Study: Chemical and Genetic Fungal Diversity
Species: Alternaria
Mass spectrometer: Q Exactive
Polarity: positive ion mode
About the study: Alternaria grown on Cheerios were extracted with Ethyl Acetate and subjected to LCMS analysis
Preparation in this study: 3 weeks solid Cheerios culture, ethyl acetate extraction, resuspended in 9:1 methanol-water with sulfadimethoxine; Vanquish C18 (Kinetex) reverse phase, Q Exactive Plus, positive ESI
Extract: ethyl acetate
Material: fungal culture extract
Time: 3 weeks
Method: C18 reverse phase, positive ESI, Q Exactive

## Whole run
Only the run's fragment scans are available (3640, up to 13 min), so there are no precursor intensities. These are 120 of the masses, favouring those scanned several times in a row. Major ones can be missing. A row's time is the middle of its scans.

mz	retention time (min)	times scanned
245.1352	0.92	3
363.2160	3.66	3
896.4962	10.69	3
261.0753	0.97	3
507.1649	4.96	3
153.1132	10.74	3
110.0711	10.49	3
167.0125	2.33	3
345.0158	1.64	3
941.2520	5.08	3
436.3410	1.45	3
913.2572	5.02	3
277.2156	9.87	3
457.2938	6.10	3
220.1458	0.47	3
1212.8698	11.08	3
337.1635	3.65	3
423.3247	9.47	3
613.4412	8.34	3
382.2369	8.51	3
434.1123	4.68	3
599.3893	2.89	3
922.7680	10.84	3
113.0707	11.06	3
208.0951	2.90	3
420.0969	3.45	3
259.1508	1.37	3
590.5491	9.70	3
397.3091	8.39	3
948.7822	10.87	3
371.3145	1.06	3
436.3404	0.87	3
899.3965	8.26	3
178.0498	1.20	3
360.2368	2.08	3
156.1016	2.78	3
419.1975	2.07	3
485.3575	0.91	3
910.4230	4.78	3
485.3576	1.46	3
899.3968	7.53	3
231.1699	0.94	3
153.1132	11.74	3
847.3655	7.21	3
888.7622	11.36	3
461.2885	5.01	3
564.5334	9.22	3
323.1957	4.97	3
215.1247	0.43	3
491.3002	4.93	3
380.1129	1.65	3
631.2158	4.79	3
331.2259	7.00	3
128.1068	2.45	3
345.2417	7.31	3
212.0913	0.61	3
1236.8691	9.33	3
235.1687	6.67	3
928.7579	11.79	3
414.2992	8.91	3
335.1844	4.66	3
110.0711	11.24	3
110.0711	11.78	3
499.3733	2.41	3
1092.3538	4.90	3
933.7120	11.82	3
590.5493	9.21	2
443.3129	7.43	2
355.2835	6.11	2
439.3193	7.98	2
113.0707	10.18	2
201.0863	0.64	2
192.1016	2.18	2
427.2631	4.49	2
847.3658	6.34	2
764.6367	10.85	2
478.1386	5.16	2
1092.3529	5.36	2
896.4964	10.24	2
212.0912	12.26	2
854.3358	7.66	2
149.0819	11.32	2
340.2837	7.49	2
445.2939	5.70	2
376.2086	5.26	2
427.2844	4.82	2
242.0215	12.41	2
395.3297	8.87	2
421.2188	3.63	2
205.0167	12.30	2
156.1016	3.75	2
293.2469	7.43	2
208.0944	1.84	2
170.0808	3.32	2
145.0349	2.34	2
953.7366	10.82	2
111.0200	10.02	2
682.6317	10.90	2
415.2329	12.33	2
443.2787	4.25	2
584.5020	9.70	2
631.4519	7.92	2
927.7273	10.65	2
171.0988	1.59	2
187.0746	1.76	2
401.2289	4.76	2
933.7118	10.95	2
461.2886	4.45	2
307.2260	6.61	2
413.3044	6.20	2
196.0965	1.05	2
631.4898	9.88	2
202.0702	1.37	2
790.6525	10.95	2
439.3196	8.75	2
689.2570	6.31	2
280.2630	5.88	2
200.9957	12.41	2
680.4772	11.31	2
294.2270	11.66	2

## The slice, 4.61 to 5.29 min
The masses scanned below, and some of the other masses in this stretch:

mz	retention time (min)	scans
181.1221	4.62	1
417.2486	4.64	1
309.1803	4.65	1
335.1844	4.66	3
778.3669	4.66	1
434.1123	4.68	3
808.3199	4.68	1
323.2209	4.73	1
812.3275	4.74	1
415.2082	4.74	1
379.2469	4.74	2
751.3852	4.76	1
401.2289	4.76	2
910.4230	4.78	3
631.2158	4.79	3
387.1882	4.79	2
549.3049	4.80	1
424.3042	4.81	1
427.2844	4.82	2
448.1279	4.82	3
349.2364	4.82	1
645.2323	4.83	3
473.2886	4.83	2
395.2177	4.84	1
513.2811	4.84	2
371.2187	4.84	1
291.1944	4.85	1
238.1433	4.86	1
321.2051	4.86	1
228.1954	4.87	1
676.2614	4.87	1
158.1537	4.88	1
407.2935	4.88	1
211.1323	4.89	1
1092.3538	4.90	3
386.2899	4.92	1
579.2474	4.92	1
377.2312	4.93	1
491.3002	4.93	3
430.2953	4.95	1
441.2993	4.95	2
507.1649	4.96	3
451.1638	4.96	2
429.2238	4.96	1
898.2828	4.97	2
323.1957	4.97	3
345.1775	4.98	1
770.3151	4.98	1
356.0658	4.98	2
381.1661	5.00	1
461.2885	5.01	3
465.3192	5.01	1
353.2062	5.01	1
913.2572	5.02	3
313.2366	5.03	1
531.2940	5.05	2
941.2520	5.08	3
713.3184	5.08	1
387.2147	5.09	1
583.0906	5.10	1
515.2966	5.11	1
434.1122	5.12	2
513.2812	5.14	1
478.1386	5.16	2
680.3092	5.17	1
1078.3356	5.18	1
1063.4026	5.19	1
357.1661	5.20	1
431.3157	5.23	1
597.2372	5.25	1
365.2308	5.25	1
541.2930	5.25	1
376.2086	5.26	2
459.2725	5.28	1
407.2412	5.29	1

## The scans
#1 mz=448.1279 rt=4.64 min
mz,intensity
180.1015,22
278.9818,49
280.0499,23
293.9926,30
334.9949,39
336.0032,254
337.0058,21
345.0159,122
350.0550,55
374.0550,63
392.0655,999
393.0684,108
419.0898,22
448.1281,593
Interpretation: Reads as metal adduct ion.

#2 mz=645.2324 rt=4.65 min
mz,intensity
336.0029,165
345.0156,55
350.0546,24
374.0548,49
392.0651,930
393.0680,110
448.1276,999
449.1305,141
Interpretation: Tentative composition C33H39O13+. The selected precursor is its M+2 isotope peak.

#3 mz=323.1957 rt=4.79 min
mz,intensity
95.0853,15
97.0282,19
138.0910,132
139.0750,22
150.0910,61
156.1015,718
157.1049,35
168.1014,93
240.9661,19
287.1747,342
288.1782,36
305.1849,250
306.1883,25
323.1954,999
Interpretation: Tentative composition C17H27N2O4+.
Peak assignments: 323.1954 precursor; 305.1849 C17H25N2O3+; 287.1747 C17H23N2O2+; 168.1014 C9H14NO2+; 156.1015 C8H14NO2+; 150.0910 C9H12NO+; 138.0910 C8H12NO+

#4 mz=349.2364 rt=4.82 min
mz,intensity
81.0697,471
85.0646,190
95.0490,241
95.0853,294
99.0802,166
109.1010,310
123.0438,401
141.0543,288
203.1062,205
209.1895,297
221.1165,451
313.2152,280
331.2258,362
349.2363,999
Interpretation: The ion is C21H33O4+. Class: Prenol lipids.
Peak assignments: 349.2363 precursor; 331.2258 C21H31O3+; 313.2152 C21H29O2+; 221.1165 C13H17O3+; 209.1895 C14H25O+; 203.1062 C13H15O2+; 141.0543 C7H9O3+; 123.0438 C7H7O2+; 109.1010 C8H13+; 99.0802 C6H11O+; 95.0853 C7H11+; 95.0490 C6H7O+; 85.0646 C5H9O+; 81.0697 C6H9+

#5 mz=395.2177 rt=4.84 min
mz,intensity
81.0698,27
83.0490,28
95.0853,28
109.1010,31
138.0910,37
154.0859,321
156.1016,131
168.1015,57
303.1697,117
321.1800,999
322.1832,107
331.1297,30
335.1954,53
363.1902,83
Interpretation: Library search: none. Formula candidates: C20H31N2O6+ 0.72. If right, neutral C20H30N2O6, [M+H]+. Under C20H31N2O6+: fragments: 363.1902 C19H27N2O5+, 335.1954 C18H27N2O4+, 321.1800 C17H25N2O4+, 303.1697 C17H23N2O3+, 168.1015 C9H14NO2+, 156.1016 C8H14NO2+, 154.0859 C8H12NO2+.

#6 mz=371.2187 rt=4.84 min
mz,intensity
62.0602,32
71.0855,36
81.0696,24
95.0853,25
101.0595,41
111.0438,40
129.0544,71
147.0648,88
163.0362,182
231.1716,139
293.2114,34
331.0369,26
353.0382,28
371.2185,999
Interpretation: C21H32NaO4+; most likely C21H32O4 as [M+Na]+. No structure assigned.
Peak assignments: 371.2185 precursor; 293.2114 C18H29O3+; 231.1716 C14H24NaO+; 163.0362 C7H8NaO3+; 147.0648 C6H11O4+; 129.0544 C6H9O3+; 111.0438 C6H7O2+; 101.0595 C5H9O2+; 95.0853 C7H11+; 81.0696 C6H9+; 71.0855 C5H11+

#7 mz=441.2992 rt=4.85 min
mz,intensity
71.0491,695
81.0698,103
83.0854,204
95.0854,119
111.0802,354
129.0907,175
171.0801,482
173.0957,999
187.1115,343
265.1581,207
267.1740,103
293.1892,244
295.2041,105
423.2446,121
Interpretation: The ion is C28H41O4+. Class: Steroids and steroid derivatives.
Peak assignments: 295.2041 C21H27O+; 293.1892 C21H25O+; 267.1740 C19H23O+; 265.1581 C19H21O+; 187.1115 C13H15O+; 173.0957 C12H13O+; 171.0801 C12H11O+; 129.0907 C7H13O2+; 111.0802 C7H11O+; 95.0854 C7H11+; 83.0854 C6H11+; 81.0698 C6H9+; 71.0491 C4H7O+

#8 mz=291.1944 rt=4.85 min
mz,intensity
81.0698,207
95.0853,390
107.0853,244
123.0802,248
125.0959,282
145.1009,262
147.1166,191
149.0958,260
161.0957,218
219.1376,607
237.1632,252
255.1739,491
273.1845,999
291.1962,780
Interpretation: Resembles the [M+H-2H2O]+ spectrum of FA 18:2;O3 (m/z 293.2111); the precursor differs by -H2. (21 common, 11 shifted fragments) That gives C18H27O3+. The link is tentative.
Peak assignments: 291.1962 precursor; 273.1845 C18H25O2+; 255.1739 C18H23O+; 237.1632 C18H21+; 161.0957 C11H13O+; 149.0958 C10H13O+; 147.1166 C11H15+; 145.1009 C11H13+; 125.0959 C8H13O+; 123.0802 C8H11O+; 107.0853 C8H11+; 95.0853 C7H11+; 81.0698 C6H9+

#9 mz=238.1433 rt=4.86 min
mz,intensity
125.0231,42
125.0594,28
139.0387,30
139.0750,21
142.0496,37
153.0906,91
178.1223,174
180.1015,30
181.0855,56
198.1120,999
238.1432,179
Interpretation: The ion is C13H20NO3+.
Peak assignments: 238.1432 precursor; 198.1120 C10H16NO3+; 181.0855 C10H13O3+; 178.1223 C11H16NO+; 153.0906 C9H13O2+; 125.0231 C6H5O3+

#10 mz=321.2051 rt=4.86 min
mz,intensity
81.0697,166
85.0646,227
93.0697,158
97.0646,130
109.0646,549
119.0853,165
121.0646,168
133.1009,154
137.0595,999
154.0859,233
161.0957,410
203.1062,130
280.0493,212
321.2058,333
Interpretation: The ion is C19H29O4+.
Peak assignments: 321.2058 precursor; 203.1062 C13H15O2+; 161.0957 C11H13O+; 137.0595 C8H9O2+; 133.1009 C10H13+; 121.0646 C8H9O+; 119.0853 C9H11+; 109.0646 C7H9O+; 97.0646 C6H9O+; 93.0697 C7H9+; 85.0646 C5H9O+; 81.0697 C6H9+

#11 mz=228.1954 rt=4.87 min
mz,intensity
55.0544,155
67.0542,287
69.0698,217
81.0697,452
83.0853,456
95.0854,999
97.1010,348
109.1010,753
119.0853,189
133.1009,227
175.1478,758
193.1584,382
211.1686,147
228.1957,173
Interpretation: The ion is C13H26NO2+. Class: Fatty Acyls.
Peak assignments: 228.1957 precursor; 211.1686 C13H23O2+; 193.1584 C13H21O+; 175.1478 C13H19+; 133.1009 C10H13+; 119.0853 C9H11+; 109.1010 C8H13+; 97.1010 C7H13+; 95.0854 C7H11+; 83.0853 C6H11+; 81.0697 C6H9+; 69.0698 C5H9+; 67.0542 C5H7+; 55.0544 C4H7+

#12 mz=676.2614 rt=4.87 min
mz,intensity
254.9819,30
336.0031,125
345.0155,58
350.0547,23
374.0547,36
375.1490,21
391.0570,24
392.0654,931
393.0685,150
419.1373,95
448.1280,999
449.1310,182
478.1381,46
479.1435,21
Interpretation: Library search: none. Formula candidates: C37H39N3NaO8+ 0.56. If right, neutral C37H39N3O8, [M+Na]+.

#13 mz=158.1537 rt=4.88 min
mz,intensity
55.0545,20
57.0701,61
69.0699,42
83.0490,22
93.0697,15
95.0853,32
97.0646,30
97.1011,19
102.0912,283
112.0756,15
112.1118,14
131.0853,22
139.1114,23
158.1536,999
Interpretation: C9H20NO+; most likely C9H19NO as [M+H]+. No structure assigned.
Peak assignments: 158.1536 precursor; 112.1118 C7H14N+; 102.0912 C5H12NO+; 97.1011 C7H13+; 95.0853 C7H11+; 83.0490 C5H7O+; 69.0699 C5H9+; 57.0701 C4H9+; 55.0545 C4H7+

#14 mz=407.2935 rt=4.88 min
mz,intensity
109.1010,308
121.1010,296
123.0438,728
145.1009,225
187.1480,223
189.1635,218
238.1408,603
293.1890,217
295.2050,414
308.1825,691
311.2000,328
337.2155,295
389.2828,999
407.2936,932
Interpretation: Tentative composition C28H39O2+.
Peak assignments: 407.2936 precursor; 389.2828 C28H37O+; 337.2155 C23H29O2+; 311.2000 C21H27O2+; 295.2050 C21H27O+; 293.1890 C21H25O+; 189.1635 C14H21+; 187.1480 C14H19+; 145.1009 C11H13+; 123.0438 C7H7O2+; 109.1010 C8H13+

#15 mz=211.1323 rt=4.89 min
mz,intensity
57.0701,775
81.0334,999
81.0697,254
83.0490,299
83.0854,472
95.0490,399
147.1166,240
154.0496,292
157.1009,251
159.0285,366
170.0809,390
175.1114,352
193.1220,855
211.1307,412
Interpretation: The ion is C12H19O3+.
Peak assignments: 211.1307 precursor; 193.1220 C12H17O2+; 175.1114 C12H15O+; 157.1009 C12H13+; 147.1166 C11H15+; 95.0490 C6H7O+; 83.0854 C6H11+; 83.0490 C5H7O+; 81.0697 C6H9+; 81.0334 C5H5O+; 57.0701 C4H9+

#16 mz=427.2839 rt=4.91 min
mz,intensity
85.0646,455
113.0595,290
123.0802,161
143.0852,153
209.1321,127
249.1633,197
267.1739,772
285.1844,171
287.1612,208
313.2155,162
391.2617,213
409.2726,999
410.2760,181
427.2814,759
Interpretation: The ion is C27H39O4+. Class: Steroids and steroid derivatives.
Peak assignments: 427.2814 precursor; 409.2726 C27H37O3+; 391.2617 C27H35O2+; 313.2155 C21H29O2+; 285.1844 C19H25O2+; 267.1739 C19H23O+; 249.1633 C19H21+; 209.1321 C16H17+; 143.0852 C11H11+; 123.0802 C8H11O+; 113.0595 C6H9O2+; 85.0646 C5H9O+

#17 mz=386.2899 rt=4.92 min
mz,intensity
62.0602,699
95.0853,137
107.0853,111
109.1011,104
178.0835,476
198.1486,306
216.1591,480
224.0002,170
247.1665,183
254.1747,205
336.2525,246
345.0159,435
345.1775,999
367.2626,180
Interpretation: C21H40NO5+; most likely C21H39NO5 as [M+H]+. No structure assigned. This scan alone may not settle the call.
Peak assignments: 336.2525 C20H34NO3+; 254.1747 C14H24NO3+; 216.1591 C11H22NO3+; 198.1486 C11H20NO2+; 109.1011 C8H13+; 107.0853 C8H11+; 95.0853 C7H11+; 62.0602 C2H8NO+

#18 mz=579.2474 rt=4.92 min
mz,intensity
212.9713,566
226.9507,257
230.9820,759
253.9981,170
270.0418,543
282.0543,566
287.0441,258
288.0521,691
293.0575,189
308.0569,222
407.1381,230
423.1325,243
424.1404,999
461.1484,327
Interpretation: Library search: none. Formula candidates: C27H39N4O8S+ 0.10.

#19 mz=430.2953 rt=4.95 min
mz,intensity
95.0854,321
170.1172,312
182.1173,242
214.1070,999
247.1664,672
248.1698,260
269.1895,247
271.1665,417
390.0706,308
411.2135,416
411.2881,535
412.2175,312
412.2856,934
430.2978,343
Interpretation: Tentative composition C26H40NO4+. This scan alone may not settle the call.

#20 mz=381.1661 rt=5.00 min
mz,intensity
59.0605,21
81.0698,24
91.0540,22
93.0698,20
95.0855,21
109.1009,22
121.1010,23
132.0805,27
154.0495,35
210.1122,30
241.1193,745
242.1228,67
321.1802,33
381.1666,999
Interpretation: C21H26NaO5+; most likely C21H26O5 as [M+Na]+. No structure assigned.
Peak assignments: 381.1666 precursor; 241.1193 C14H18NaO2+

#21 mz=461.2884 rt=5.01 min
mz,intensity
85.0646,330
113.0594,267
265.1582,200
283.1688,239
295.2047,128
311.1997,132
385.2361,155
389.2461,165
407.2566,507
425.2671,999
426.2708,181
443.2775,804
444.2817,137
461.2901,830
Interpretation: The ion is C27H41O6+.
Peak assignments: 461.2901 precursor; 443.2775 C27H39O5+; 425.2671 C27H37O4+; 407.2566 C27H35O3+; 389.2461 C27H33O2+; 385.2361 C24H33O4+; 311.1997 C21H27O2+; 295.2047 C21H27O+; 283.1688 C19H23O2+; 113.0594 C6H9O2+; 85.0646 C5H9O+

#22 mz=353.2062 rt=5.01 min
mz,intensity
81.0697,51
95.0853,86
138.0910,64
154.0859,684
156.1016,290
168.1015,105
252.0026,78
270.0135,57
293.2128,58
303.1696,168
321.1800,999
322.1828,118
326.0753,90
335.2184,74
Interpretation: Tentative composition C18H29N2O5+.
Peak assignments: 321.1800 C17H25N2O4+; 303.1696 C17H23N2O3+; 168.1015 C9H14NO2+; 156.1016 C8H14NO2+; 154.0859 C8H12NO2+; 138.0910 C8H12NO+; 95.0853 C7H11+; 81.0697 C6H9+

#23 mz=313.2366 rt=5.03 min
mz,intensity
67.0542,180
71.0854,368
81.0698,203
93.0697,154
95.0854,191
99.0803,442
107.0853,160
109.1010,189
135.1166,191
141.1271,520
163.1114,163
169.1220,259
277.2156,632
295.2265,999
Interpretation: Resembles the [M+H]+ spectrum of FA 18:2;O (m/z 297.2424); the precursor differs by +O. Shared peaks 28, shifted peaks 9. Ion C18H33O4+, neutral C18H32O4. Suggests an extra oxygen (hydroxylated or oxidized form). Treat the relationship as a lead only.
Peak assignments: 295.2265 C18H31O3+; 277.2156 C18H29O2+; 169.1220 C10H17O2+; 163.1114 C11H15O+; 135.1166 C10H15+; 109.1010 C8H13+; 107.0853 C8H11+; 99.0803 C6H11O+; 95.0854 C7H11+; 93.0697 C7H9+; 81.0698 C6H9+; 71.0854 C5H11+; 67.0542 C5H7+

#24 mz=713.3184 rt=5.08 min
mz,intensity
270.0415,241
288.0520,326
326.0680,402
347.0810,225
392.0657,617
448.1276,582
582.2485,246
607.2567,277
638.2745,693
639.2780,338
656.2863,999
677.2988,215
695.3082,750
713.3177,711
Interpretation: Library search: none. Formula candidates: C39H45N4O9+ 0.08. Losses from the precursor: H2O to 695.3082, 2 H2O to 677.2988.

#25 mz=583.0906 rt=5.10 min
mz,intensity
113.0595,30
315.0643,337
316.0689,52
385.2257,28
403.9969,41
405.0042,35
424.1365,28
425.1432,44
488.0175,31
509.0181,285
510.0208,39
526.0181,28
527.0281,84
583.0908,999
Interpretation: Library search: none. No confident formula. Losses from the precursor: C4H8 to 527.0281. Small ions: 113.0595 C6H9O2+.

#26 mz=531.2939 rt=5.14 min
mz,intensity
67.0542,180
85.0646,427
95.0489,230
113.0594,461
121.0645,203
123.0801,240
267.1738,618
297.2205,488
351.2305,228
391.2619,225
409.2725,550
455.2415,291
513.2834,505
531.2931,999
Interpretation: The ion is C30H43O8+.
Peak assignments: 531.2931 precursor; 513.2834 C30H41O7+; 455.2415 C27H35O6+; 409.2725 C27H37O3+; 391.2619 C27H35O2+; 351.2305 C24H31O2+; 297.2205 C21H29O+; 267.1738 C19H23O+; 123.0801 C8H11O+; 121.0645 C8H9O+; 113.0594 C6H9O2+; 95.0489 C6H7O+; 85.0646 C5H9O+; 67.0542 C5H7+

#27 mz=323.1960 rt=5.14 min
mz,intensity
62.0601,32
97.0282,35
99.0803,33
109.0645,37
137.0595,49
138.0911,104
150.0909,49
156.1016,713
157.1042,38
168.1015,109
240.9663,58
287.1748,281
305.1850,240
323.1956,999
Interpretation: Tentative composition C17H27N2O4+.
Peak assignments: 323.1956 precursor; 305.1850 C17H25N2O3+; 287.1748 C17H23N2O2+; 168.1015 C9H14NO2+; 156.1016 C8H14NO2+; 150.0909 C9H12NO+; 138.0911 C8H12NO+; 137.0595 C8H9O2+; 109.0645 C7H9O+; 99.0803 C6H11O+; 97.0282 C5H5O2+; 62.0601 C2H8NO+

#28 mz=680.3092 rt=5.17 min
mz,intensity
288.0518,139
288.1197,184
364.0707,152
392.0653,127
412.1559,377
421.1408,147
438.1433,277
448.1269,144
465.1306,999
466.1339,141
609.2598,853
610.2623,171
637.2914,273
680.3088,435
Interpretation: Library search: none. No confident formula.

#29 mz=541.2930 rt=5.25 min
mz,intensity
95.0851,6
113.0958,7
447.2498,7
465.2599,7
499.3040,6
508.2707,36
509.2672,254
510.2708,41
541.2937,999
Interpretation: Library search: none. Formula candidates: C27H45N2O7S+ 0.62. Losses from the precursor: CH4O to 509.2672.

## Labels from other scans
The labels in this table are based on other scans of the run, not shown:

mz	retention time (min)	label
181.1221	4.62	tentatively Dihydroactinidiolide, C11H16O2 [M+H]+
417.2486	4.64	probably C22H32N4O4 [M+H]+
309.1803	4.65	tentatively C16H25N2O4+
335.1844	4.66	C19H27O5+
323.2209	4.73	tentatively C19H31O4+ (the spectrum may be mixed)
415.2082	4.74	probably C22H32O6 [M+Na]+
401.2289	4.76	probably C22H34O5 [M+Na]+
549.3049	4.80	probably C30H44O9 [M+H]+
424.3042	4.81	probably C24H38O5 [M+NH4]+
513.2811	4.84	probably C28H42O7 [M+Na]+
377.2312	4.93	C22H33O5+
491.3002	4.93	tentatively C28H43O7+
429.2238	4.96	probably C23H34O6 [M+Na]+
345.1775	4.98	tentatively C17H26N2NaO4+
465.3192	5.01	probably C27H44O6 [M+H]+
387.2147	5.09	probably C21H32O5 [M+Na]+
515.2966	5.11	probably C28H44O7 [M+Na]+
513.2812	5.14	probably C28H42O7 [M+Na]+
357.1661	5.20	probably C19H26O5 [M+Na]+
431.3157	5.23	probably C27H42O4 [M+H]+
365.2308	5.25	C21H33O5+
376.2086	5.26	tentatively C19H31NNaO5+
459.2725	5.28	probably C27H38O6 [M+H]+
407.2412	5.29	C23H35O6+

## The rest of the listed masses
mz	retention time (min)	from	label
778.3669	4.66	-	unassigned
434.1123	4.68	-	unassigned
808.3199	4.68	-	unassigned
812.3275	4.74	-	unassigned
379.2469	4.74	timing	probably [M+H]+ of the molecule that gives 401.2289 (C22H34O5)
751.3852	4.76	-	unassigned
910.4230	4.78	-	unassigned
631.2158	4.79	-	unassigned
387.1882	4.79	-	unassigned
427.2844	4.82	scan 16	C27H39O4+
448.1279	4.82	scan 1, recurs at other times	probably a metal adduct ion (perhaps background, or a peak's tail)
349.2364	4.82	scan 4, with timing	probably [M+H]+ of the molecule that gives 371.2187 (C21H32O4)
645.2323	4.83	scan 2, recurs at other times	perhaps an isotope peak of C33H39O13+ (perhaps background, or a peak's tail)
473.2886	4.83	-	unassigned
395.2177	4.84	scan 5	unassigned
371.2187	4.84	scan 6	probably C21H32O4 [M+Na]+
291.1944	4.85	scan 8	C18H27O3+
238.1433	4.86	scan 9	C13H20NO3+
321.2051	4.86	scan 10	C19H29O4+
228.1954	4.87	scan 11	C13H26NO2+
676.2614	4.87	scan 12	unassigned
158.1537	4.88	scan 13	probably C9H19NO [M+H]+
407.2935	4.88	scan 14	tentatively C28H39O2+
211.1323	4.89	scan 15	C12H19O3+
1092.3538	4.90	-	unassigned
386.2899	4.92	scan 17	probably C21H39NO5 [M+H]+
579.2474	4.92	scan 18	unassigned
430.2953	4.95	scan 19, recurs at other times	tentatively C26H40NO4+ (perhaps background, or a peak's tail)
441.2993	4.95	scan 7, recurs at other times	C28H41O4+ (perhaps background, or a peak's tail)
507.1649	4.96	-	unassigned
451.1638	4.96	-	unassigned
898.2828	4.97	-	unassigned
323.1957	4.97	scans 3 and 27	tentatively C17H27N2O4+
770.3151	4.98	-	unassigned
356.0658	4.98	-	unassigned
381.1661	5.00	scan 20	probably C21H26O5 [M+Na]+
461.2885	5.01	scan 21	C27H41O6+
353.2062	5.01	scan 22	tentatively C18H29N2O5+
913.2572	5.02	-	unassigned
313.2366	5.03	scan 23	probably C18H32O4 [M+H]+
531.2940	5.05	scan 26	C30H43O8+
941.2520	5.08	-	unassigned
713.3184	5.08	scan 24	unassigned
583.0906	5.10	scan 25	unassigned
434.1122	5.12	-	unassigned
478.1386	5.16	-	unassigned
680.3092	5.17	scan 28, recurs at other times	unassigned (perhaps background, or a peak's tail)
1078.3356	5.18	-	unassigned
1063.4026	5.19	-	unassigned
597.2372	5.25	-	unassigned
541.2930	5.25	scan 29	unassigned

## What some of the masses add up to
- At 4.76 min, 2 masses probably come from one molecule, C22H34O5: 401.2289 [M+Na]+ and 379.2469 [M+H]+.
- At 4.84 min, 2 masses probably come from one molecule, C21H32O4: 371.2187 [M+Na]+ and 349.2364 [M+H]+.